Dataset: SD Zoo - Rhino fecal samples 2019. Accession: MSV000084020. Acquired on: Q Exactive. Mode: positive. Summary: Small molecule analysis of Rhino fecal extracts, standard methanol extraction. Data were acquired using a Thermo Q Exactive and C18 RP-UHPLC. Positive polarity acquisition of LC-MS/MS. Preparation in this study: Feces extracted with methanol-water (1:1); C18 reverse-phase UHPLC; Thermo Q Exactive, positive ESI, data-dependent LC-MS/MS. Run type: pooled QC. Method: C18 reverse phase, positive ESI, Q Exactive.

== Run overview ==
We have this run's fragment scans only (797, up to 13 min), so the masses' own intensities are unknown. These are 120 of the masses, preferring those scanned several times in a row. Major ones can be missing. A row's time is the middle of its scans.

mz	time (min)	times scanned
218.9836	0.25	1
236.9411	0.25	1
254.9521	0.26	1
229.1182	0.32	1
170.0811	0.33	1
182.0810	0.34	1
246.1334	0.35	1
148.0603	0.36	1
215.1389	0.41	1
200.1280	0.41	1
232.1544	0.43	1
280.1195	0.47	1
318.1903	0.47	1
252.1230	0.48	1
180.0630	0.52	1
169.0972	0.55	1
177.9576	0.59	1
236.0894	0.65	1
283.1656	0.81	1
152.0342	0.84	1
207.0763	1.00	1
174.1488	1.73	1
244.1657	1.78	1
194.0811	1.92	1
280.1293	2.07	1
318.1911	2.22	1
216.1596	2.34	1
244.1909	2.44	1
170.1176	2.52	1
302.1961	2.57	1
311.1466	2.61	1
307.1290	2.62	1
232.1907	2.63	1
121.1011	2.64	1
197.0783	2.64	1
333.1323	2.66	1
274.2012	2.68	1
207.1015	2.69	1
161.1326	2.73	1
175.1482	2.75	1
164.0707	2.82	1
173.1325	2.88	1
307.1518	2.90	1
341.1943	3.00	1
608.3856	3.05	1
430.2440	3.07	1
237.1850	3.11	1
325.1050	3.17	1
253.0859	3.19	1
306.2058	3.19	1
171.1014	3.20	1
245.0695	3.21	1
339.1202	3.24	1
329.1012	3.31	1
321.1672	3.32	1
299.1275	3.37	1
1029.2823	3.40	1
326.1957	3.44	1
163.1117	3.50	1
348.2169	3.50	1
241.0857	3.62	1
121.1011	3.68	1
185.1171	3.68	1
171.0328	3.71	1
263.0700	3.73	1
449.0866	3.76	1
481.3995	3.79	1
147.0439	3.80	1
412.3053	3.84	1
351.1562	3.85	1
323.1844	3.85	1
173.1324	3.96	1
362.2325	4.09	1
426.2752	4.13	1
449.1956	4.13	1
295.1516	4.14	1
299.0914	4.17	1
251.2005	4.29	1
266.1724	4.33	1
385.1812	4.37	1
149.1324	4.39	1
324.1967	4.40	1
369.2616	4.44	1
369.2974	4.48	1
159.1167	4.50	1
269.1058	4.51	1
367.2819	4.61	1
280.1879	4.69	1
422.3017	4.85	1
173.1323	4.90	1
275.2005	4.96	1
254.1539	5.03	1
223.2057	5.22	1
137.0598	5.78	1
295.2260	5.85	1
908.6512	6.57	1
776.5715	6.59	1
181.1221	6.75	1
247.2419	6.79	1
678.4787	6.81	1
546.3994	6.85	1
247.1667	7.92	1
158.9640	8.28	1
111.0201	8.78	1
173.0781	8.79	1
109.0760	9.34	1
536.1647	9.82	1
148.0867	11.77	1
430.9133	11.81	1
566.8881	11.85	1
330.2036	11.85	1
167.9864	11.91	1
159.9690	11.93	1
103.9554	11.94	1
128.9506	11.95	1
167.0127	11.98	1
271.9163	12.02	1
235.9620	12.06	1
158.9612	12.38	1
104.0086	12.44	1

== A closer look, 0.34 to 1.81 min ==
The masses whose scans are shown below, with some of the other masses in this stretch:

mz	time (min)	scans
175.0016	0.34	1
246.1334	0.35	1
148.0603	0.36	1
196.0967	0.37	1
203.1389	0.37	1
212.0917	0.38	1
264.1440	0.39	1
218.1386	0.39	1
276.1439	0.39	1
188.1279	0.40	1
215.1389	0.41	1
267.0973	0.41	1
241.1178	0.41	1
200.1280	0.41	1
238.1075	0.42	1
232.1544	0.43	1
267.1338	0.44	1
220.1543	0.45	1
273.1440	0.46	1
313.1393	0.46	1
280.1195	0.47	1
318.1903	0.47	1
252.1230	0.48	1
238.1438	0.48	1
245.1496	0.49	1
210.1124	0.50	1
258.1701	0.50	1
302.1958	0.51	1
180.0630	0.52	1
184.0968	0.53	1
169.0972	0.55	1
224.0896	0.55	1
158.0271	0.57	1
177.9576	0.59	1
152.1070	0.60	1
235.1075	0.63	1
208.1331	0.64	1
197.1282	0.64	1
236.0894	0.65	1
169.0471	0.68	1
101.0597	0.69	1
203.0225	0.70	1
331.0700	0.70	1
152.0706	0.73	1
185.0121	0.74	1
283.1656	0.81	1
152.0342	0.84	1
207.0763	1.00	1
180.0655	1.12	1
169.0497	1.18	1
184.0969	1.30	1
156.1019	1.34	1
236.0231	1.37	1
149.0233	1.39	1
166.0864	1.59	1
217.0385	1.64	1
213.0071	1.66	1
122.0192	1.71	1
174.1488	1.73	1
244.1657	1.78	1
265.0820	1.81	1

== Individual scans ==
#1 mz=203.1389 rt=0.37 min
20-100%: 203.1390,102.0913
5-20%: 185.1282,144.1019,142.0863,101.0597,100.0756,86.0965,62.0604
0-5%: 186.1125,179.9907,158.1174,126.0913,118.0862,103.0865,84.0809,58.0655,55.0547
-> The ion is C9H19N2O3+. Estimated probability 0.99.
Annotated peaks:
- m/z 55.0547 C4H7+
- m/z 58.0655 C3H8N+
- m/z 62.0604 C2H8NO+
- m/z 84.0809 C5H10N+
- m/z 86.0965 C5H12N+
- m/z 100.0756 C5H10NO+
- m/z 101.0597 C5H9O2+
- m/z 102.0913 C5H12NO+
- m/z 103.0865 C4H11N2O+
- m/z 118.0862 C5H12NO2+ (C4H7NO lost)
- m/z 126.0913 C7H12NO+ (C2H7NO2 lost)
- m/z 142.0863 C7H12NO2+ (C2H7NO lost)
- m/z 144.1019 C7H14NO2+ (C2H5NO lost)
- m/z 158.1174 C8H16NO2+ (CH3NO lost)
- m/z 185.1282 C9H17N2O2+ (H2O lost)
- m/z 186.1125 C9H16NO3+ (NH3 lost)
- m/z 203.1390 precursor

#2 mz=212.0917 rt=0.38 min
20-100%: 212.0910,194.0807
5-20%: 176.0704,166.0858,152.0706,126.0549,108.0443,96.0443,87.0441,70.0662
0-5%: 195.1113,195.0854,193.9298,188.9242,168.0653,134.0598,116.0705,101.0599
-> The ion is C10H14NO4+. Estimated probability 1.00.
Annotated peaks:
- m/z 87.0441 C4H7O2+
- m/z 96.0443 C5H6NO+
- m/z 108.0443 C6H6NO+
- m/z 126.0549 C6H8NO2+ (C4H6O2 lost)
- m/z 152.0706 C8H10NO2+ (C2H4O2 lost)
- m/z 166.0858 C9H12NO2+ (CH2O2 lost)
- m/z 168.0653 C8H10NO3+ (C2H4O lost)
- m/z 176.0704 C10H10NO2+ (2 H2O lost)
- m/z 194.0807 C10H12NO3+ (H2O lost)
- m/z 212.0910 precursor

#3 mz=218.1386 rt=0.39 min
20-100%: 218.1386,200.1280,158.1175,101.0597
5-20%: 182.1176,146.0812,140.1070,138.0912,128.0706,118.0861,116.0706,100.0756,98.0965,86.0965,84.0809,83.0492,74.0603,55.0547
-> The ion is C10H20NO4+. Estimated probability 1.00.
Annotated peaks:
- m/z 55.0547 C4H7+
- m/z 74.0603 C3H8NO+
- m/z 83.0492 C5H7O+
- m/z 84.0809 C5H10N+
- m/z 86.0965 C5H12N+
- m/z 98.0965 C6H12N+
- m/z 100.0756 C5H10NO+
- m/z 101.0597 C5H9O2+
- m/z 116.0706 C5H10NO2+
- m/z 118.0861 C5H12NO2+
- m/z 128.0706 C6H10NO2+ (C4H10O2 lost)
- m/z 138.0912 C8H12NO+
- m/z 140.1070 C8H14NO+ (C2H6O3 lost)
- m/z 146.0812 C6H12NO3+ (C4H8O lost)
- m/z 158.1175 C8H16NO2+ (C2H4O2 lost)
- m/z 182.1176 C10H16NO2+ (2 H2O lost)
- m/z 200.1280 C10H18NO3+ (H2O lost)
- m/z 218.1386 precursor

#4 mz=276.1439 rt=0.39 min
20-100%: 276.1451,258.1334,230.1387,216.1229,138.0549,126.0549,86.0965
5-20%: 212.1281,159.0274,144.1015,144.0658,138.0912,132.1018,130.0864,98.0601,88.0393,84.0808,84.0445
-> The ion is C12H22NO6+. Estimated probability 1.00. Likely class: Carboxylic acids and derivatives.
Candidates for C12H23NO7 [M+H-H2O]+, with the chance of each:
- CC(C)CC(NC(C=O)C(O)C(O)C(O)CO)C(=O)O: 0.25
- CC(C)CC(NCC(=O)C(O)C(O)C(O)CO)C(=O)O: 0.06
- none of these: 0.69
Annotated peaks:
- m/z 84.0445 C4H6NO+
- m/z 84.0808 C5H10N+
- m/z 86.0965 C5H12N+
- m/z 88.0393 C3H6NO2+
- m/z 98.0601 C5H8NO+
- m/z 126.0549 C6H8NO2+
- m/z 130.0864 C6H12NO2+
- m/z 132.1018 C6H14NO2+
- m/z 138.0549 C7H8NO2+
- m/z 138.0912 C8H12NO+
- m/z 144.0658 C6H10NO3+
- m/z 144.1015 C7H14NO2+
- m/z 212.1281 C11H18NO3+ (CH2O2 + H2O lost)
- m/z 216.1229 C10H18NO4+ (C2H4O2 lost)
- m/z 230.1387 C11H20NO4+ (CH2O2 lost)
- m/z 258.1334 C12H20NO5+ (H2O lost)
- m/z 276.1451 precursor

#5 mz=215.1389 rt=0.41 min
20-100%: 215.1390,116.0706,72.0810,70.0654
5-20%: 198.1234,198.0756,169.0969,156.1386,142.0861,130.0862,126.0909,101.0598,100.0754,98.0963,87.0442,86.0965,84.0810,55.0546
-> C10H19N2O3+; most likely C10H18N2O3 as [M+H]+. No structure assigned. Estimated probability 0.94. Likely class: Carboxylic acids and derivatives.
Annotated peaks:
- m/z 55.0546 C4H7+
- m/z 70.0654 C4H8N+
- m/z 72.0810 C4H10N+
- m/z 84.0810 C5H10N+
- m/z 86.0965 C5H12N+
- m/z 87.0442 C4H7O2+
- m/z 98.0963 C6H12N+
- m/z 100.0754 C5H10NO+
- m/z 101.0598 C5H9O2+
- m/z 116.0706 C5H10NO2+ (C5H9NO lost)
- m/z 126.0909 C7H12NO+ (C3H7NO2 lost)
- m/z 130.0862 C6H12NO2+ (C4H7NO lost)
- m/z 142.0861 C7H12NO2+ (C3H7NO lost)
- m/z 156.1386 C9H18NO+ (CHNO2 lost)
- m/z 169.0969 C8H13N2O2+ (C2H6O lost)
- m/z 215.1390 precursor

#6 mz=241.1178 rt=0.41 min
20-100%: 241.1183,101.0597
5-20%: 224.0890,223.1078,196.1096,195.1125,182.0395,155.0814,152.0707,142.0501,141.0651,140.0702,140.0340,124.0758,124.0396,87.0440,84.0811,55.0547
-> The ion is C11H17N2O4+. Estimated probability 0.91.
Annotated peaks:
- m/z 55.0547 C4H7+
- m/z 84.0811 C5H10N+
- m/z 87.0440 C4H7O2+
- m/z 101.0597 C5H9O2+
- m/z 124.0396 C6H6NO2+
- m/z 124.0758 C7H10NO+
- m/z 140.0340 C6H6NO3+
- m/z 140.0702 C7H10NO2+
- m/z 141.0651 C6H9N2O2+
- m/z 142.0501 C6H8NO3+ (C5H9NO lost)
- m/z 152.0707 C8H10NO2+ (C3H7NO2 lost)
- m/z 155.0814 C7H11N2O2+ (C4H6O2 lost)
- m/z 195.1125 C10H15N2O2+ (CH2O2 lost)
- m/z 223.1078 C11H15N2O3+ (H2O lost)
- m/z 241.1183 precursor

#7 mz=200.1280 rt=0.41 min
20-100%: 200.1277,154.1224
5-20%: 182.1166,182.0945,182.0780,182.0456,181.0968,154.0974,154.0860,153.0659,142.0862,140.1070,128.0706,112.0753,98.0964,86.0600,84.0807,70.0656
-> The ion is C10H18NO3+. Estimated probability 0.99.
Annotated peaks:
- m/z 70.0656 C4H8N+
- m/z 84.0807 C5H10N+
- m/z 86.0600 C4H8NO+
- m/z 98.0964 C6H12N+
- m/z 112.0753 C6H10NO+ (C4H8O2 lost)
- m/z 128.0706 C6H10NO2+ (C4H8O lost)
- m/z 140.1070 C8H14NO+ (C2H4O2 lost)
- m/z 142.0862 C7H12NO2+ (C3H6O lost)
- m/z 154.0860 C8H12NO2+ (C2H6O lost)
- m/z 154.1224 C9H16NO+ (CH2O2 lost)
- m/z 182.0945 C10H14O3+•
- m/z 182.1166 C10H16NO2+ (H2O lost)
- m/z 200.1277 precursor

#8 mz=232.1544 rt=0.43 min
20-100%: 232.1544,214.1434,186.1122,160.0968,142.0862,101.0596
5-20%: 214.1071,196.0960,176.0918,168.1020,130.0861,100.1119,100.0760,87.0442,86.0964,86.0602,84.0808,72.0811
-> The ion is C11H22NO4+. Estimated probability 0.99.
Annotated peaks:
- m/z 72.0811 C4H10N+
- m/z 84.0808 C5H10N+
- m/z 86.0602 C4H8NO+
- m/z 86.0964 C5H12N+
- m/z 87.0442 C4H7O2+
- m/z 100.0760 C5H10NO+
- m/z 100.1119 C6H14N+
- m/z 101.0596 C5H9O2+
- m/z 130.0861 C6H12NO2+
- m/z 142.0862 C7H12NO2+ (C4H10O2 lost)
- m/z 160.0968 C7H14NO3+ (C4H8O lost)
- m/z 168.1020 C9H14NO2+
- m/z 176.0918 C7H14NO4+ (C4H8 lost)
- m/z 186.1122 C9H16NO3+ (C2H6O lost)
- m/z 214.1434 C11H20NO3+ (H2O lost)
- m/z 232.1544 precursor

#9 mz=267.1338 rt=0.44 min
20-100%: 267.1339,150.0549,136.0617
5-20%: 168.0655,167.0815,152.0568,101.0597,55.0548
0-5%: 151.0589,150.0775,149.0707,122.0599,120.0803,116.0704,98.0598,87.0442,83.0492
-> The ion is C13H19N2O4+. Another ion of the same compound would help confirm this. Estimated probability 0.92.
Annotated peaks:
- m/z 55.0548 C4H7+
- m/z 83.0492 C5H7O+
- m/z 101.0597 C5H9O2+
- m/z 116.0704 C5H10NO2+
- m/z 149.0707 C8H9N2O+
- m/z 150.0549 C8H8NO2+
- m/z 167.0815 C8H11N2O2+
- m/z 168.0655 C8H10NO3+ (C5H9NO lost)
- m/z 267.1339 precursor

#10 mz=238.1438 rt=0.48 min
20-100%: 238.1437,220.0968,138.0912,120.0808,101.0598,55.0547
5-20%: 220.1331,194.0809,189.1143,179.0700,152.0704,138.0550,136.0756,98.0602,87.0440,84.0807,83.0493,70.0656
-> C13H20NO3+; most likely C13H19NO3 as [M+H]+. No structure assigned. Estimated probability 0.76.
Candidates for C13H19NO3 [M+H]+, with the chance of each:
- 7-Angelylretronecine, CC=C(C)C(=O)OC1CCN2CC=C(CO)C12: 0.27
- CC=C(C)C(=O)OCC1=CCC2CCC(O)N12: 0.06
- CC=C(C)C(=O)OCC1=CCN2CC(O)CC12: 0.04
- none of these: 0.63
Annotated peaks:
- m/z 55.0547 C4H7+
- m/z 70.0656 C4H8N+
- m/z 83.0493 C5H7O+
- m/z 84.0807 C5H10N+
- m/z 87.0440 C4H7O2+
- m/z 98.0602 C5H8NO+
- m/z 101.0598 C5H9O2+
- m/z 120.0808 C8H10N+
- m/z 136.0756 C8H10NO+
- m/z 138.0550 C7H8NO2+
- m/z 138.0912 C8H12NO+
- m/z 152.0704 C8H10NO2+ (C5H10O lost)
- m/z 179.0700 C10H11O3+ (C3H9N lost)
- m/z 189.1143 C12H15NO+•
- m/z 194.0809 C10H12NO3+ (C3H8 lost)
- m/z 220.1331 C13H18NO2+ (H2O lost)
- m/z 238.1437 precursor

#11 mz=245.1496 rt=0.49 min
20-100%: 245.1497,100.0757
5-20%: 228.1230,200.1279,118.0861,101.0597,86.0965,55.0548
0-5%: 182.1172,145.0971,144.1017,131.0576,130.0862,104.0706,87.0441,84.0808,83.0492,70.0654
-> The ion is C11H21N2O4+. Estimated probability 1.00. Likely class: Carboxylic acids and derivatives.
Annotated peaks:
- m/z 55.0548 C4H7+
- m/z 70.0654 C4H8N+
- m/z 83.0492 C5H7O+
- m/z 84.0808 C5H10N+
- m/z 86.0965 C5H12N+
- m/z 87.0441 C4H7O2+
- m/z 100.0757 C5H10NO+
- m/z 101.0597 C5H9O2+
- m/z 104.0706 C4H10NO2+
- m/z 118.0861 C5H12NO2+
- m/z 130.0862 C6H12NO2+
- m/z 144.1017 C7H14NO2+
- m/z 145.0971 C6H13N2O2+
- m/z 182.1172 C10H16NO2+ (CH5NO2 lost)
- m/z 200.1279 C10H18NO3+ (CH3NO lost)
- m/z 228.1230 C11H18NO4+ (NH3 lost)
- m/z 245.1497 precursor

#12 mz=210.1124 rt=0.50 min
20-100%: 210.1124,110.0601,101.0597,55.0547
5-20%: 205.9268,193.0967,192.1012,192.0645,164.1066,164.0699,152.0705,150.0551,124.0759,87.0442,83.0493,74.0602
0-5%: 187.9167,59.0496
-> The ion is C11H16NO3+. Estimated probability 0.99.
Candidates for C11H15NO3 [M+H]+, with the chance of each:
- 5-(4-methyl-2-oxo-1-pyridinyl)pentanoic acid, Cc1ccn(CCCCC(=O)O)c(=O)c1: 0.06
- 5-(3-methyl-2-oxo-1-pyridinyl)pentanoic acid, Cc1cccn(CCCCC(=O)O)c1=O: 0.04
- none of these: 0.90
Annotated peaks:
- m/z 55.0547 C4H7+
- m/z 59.0496 C3H7O+
- m/z 74.0602 C3H8NO+
- m/z 83.0493 C5H7O+
- m/z 87.0442 C4H7O2+
- m/z 101.0597 C5H9O2+
- m/z 110.0601 C6H8NO+
- m/z 124.0759 C7H10NO+ (C4H6O2 lost)
- m/z 150.0551 C8H8NO2+ (C3H8O lost)
- m/z 152.0705 C8H10NO2+ (C3H6O lost)
- m/z 164.0699 C9H10NO2+ (C2H6O lost)
- m/z 164.1066 C10H14NO+ (CH2O2 lost)
- m/z 192.1012 C11H14NO2+ (H2O lost)
- m/z 210.1124 precursor

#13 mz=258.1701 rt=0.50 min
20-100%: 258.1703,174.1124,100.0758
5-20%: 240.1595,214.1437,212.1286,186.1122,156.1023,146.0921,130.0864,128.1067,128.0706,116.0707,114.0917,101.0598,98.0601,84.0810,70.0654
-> The ion is C13H24NO4+. Estimated probability 0.93.
Annotated peaks:
- m/z 70.0654 C4H8N+
- m/z 84.0810 C5H10N+
- m/z 98.0601 C5H8NO+
- m/z 100.0758 C5H10NO+
- m/z 101.0598 C5H9O2+
- m/z 114.0917 C6H12NO+
- m/z 116.0707 C5H10NO2+
- m/z 128.0706 C6H10NO2+
- m/z 128.1067 C7H14NO+
- m/z 130.0864 C6H12NO2+
- m/z 156.1023 C8H14NO2+
- m/z 174.1124 C8H16NO3+ (C5H8O lost)
- m/z 186.1122 C9H16NO3+ (C4H8O lost)
- m/z 212.1286 C11H18NO3+ (C2H6O lost)
- m/z 214.1437 C11H20NO3+ (C2H4O lost)
- m/z 240.1595 C13H22NO3+ (H2O lost)
- m/z 258.1703 precursor

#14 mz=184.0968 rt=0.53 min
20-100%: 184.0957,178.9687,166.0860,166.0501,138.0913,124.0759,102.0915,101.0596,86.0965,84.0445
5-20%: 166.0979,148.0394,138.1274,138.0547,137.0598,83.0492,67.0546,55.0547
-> The ion is C9H14NO3+. Estimated probability 0.99.
Annotated peaks:
- m/z 55.0547 C4H7+
- m/z 67.0546 C5H7+
- m/z 83.0492 C5H7O+
- m/z 84.0445 C4H6NO+
- m/z 86.0965 C5H12N+ (C4H2O3 lost)
- m/z 101.0596 C5H9O2+ (C4H5NO lost)
- m/z 102.0915 C5H12NO+ (C4H2O2 lost)
- m/z 124.0759 C7H10NO+ (C2H4O2 lost)
- m/z 137.0598 C8H9O2+ (CH5NO lost)
- m/z 138.0547 C7H8NO2+ (C2H6O lost)
- m/z 138.0913 C8H12NO+ (CH2O2 lost)
- m/z 166.0860 C9H12NO2+ (H2O lost)
- m/z 184.0957 precursor

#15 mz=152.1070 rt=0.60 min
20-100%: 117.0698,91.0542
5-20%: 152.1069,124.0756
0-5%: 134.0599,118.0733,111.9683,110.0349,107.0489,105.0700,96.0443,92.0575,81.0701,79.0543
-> The ion is C9H14NO+. Estimated probability 1.00. Likely class: Benzene and substituted derivatives.
Annotated peaks:
- m/z 91.0542 C7H7+ (C2H7NO lost)
- m/z 105.0700 C8H9+ (CH5NO lost)
- m/z 117.0698 C9H9+ (H2O + NH3 lost)
- m/z 124.0756 C7H10NO+ (C2H4 lost)
- m/z 152.1069 precursor

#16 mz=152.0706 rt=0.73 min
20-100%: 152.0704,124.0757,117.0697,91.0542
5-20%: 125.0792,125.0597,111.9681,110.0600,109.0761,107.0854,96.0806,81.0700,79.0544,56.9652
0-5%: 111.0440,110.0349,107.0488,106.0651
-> The ion is C8H10NO2+. Estimated probability 0.95.
Candidates for C8H9NO2 [M+H]+, with the chance of each:
- 4,5,6,7-tetrahydroisoindole-1,3-dione, O=C1NC(=O)C2=C1CCCC2: 0.15
- none of these: 0.85
Annotated peaks:
- m/z 79.0544 C6H7+ (C2H3NO2 lost)
- m/z 81.0700 C6H9+ (C2HNO2 lost)
- m/z 91.0542 C7H7+ (CH3NO2 lost)
- m/z 96.0806 C6H10N+ (C2O2 lost)
- m/z 110.0600 C6H8NO+ (C2H2O lost)
- m/z 111.0440 C6H7O2+ (C2H3N lost)
- m/z 124.0757 C7H10NO+ (CO lost)
- m/z 125.0597 C7H9O2+ (HCN lost)
- m/z 152.0704 precursor

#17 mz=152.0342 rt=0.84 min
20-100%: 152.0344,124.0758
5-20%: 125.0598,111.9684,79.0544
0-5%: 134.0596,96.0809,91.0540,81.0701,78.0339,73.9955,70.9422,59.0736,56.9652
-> Precursor loses C2H2O3 to 78.0339. By mass alone: 78.0339 C5H4N+.

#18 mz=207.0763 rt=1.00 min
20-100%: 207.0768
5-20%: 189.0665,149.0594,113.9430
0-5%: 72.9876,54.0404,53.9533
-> Tentative composition C10H11N2O3+.

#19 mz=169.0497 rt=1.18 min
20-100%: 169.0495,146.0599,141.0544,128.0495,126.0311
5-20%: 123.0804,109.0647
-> Tentative composition C8H9O4+. Estimated probability 0.72.
Candidates for C8H8O4 [M+H]+, with the chance of each:
- 3-methoxy-6-methylcyclohex-5-ene-1,2,4-trione, COC1C(=O)C=C(C)C(=O)C1=O: 0.10
- 3-methoxy-5-methylcyclohex-5-ene-1,2,4-trione, COC1C(=O)C(=O)C=C(C)C1=O: 0.04
- none of these: 0.86
Annotated peaks:
- m/z 126.0311 C6H6O3+•
- m/z 141.0544 C7H9O3+ (CO lost)
- m/z 169.0495 precursor

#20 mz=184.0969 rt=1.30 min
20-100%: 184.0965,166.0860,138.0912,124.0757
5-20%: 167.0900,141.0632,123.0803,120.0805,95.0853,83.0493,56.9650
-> The ion is C9H14NO3+. Estimated probability 1.00.
Annotated peaks:
- m/z 83.0493 C5H7O+
- m/z 95.0853 C7H11+ (C2H3NO3 lost)
- m/z 120.0805 C8H10N+ (CH2O2 + H2O lost)
- m/z 123.0803 C8H11O+ (CH3NO2 lost)
- m/z 124.0757 C7H10NO+ (C2H4O2 lost)
- m/z 138.0912 C8H12NO+ (CH2O2 lost)
- m/z 166.0860 C9H12NO2+ (H2O lost)
- m/z 184.0965 precursor

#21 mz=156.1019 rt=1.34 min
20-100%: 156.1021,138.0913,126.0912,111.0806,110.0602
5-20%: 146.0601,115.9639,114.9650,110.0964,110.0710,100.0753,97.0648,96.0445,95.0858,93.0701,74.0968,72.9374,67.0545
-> C8H14NO2+; most likely C8H13NO2 as [M+H]+. No structure assigned. Estimated probability 0.76.
Annotated peaks:
- m/z 67.0545 C5H7+ (C3H7NO2 lost)
- m/z 74.0968 C4H12N+ (C4H2O2 lost)
- m/z 93.0701 C7H9+ (CH5NO2 lost)
- m/z 95.0858 C7H11+ (CH3NO2 lost)
- m/z 96.0445 C5H6NO+ (C3H8O lost)
- m/z 97.0648 C6H9O+ (C2H5NO lost)
- m/z 100.0753 C5H10NO+ (C3H4O lost)
- m/z 110.0602 C6H8NO+ (C2H6O lost)
- m/z 110.0964 C7H12N+ (CH2O2 lost)
- m/z 111.0806 C7H11O+ (CH3NO lost)
- m/z 126.0912 C7H12NO+ (CH2O lost)
- m/z 138.0913 C8H12NO+ (H2O lost)
- m/z 156.1021 precursor

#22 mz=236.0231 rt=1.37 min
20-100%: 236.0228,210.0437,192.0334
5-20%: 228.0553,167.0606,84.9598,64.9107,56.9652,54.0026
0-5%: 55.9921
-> Probably not a sample metabolite as such: calcium adduct ion, CaC9H10NO4+. Estimated probability 0.58.

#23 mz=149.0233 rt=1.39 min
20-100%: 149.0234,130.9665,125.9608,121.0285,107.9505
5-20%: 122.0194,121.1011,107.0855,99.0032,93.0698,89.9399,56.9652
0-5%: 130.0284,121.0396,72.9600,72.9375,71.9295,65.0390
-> Reads as inorganic or metal-containing ion. Estimated probability 0.80.

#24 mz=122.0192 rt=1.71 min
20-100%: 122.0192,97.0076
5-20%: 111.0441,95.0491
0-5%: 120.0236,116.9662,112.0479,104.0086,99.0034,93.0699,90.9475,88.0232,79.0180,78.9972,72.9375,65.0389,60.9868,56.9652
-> Precursor loses H2O to 104.0086.

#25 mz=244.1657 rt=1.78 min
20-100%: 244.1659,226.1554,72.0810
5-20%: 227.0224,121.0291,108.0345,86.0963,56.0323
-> Tentative composition C11H22N3O3+. A better scan would help confirm this. Estimated probability 0.75.
Annotated peaks:
- m/z 72.0810 C4H10N+
- m/z 86.0963 C5H12N+
- m/z 121.0291 C7H5O2+
- m/z 226.1554 C11H20N3O2+ (H2O lost)
- m/z 244.1659 precursor

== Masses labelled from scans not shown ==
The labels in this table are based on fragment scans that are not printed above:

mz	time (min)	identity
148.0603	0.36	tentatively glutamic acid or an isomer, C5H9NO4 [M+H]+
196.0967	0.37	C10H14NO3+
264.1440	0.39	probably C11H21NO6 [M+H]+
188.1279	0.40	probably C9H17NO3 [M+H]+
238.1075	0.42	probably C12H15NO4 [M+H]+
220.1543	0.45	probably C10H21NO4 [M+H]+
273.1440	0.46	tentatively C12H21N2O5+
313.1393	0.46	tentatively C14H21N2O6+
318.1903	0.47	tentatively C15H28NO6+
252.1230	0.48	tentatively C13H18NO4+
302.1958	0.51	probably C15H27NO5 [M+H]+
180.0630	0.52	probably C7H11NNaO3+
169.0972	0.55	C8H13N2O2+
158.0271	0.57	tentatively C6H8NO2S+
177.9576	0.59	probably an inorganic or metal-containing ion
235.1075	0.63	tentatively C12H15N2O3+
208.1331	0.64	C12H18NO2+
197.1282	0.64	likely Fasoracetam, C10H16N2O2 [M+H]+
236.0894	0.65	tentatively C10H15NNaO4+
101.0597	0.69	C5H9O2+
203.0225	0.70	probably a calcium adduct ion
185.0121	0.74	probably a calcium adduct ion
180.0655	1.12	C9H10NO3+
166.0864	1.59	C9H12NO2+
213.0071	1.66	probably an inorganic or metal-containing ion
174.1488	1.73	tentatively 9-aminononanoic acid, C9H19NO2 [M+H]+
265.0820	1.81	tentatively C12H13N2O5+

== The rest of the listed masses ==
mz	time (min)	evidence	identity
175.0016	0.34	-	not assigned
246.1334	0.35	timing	probably [M+H-H2O]+ of the molecule that gives 264.1440 (C11H21NO6)
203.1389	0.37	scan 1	C9H19N2O3+
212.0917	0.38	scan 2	C10H14NO4+
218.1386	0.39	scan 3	C10H20NO4+
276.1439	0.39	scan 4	C12H22NO6+
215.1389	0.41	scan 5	probably C10H18N2O3 [M+H]+
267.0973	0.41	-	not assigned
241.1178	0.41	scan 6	C11H17N2O4+
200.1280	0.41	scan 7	C10H18NO3+
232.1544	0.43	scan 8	C11H22NO4+
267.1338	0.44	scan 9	probably C13H19N2O4+
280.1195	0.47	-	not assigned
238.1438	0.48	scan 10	probably C13H19NO3 [M+H]+
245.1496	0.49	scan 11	C11H21N2O4+
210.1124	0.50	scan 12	C11H16NO3+
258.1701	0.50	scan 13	C13H24NO4+
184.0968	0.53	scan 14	C9H14NO3+
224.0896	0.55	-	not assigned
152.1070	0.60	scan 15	C9H14NO+
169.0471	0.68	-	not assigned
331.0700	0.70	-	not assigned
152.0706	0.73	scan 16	C8H10NO2+
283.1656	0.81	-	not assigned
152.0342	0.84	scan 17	not assigned
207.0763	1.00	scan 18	tentatively C10H11N2O3+
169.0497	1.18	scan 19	tentatively C8H9O4+
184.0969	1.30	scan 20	C9H14NO3+
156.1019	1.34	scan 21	probably C8H13NO2 [M+H]+
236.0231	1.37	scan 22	probably a calcium adduct ion
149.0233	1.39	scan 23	probably an inorganic or metal-containing ion
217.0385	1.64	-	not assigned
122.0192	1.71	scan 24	not assigned
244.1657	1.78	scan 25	tentatively C11H22N3O3+

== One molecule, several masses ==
- At 0.39 min, 2 masses probably come from one molecule, C11H21NO6: 264.1440 [M+H]+ and 246.1334 [M+H-H2O]+.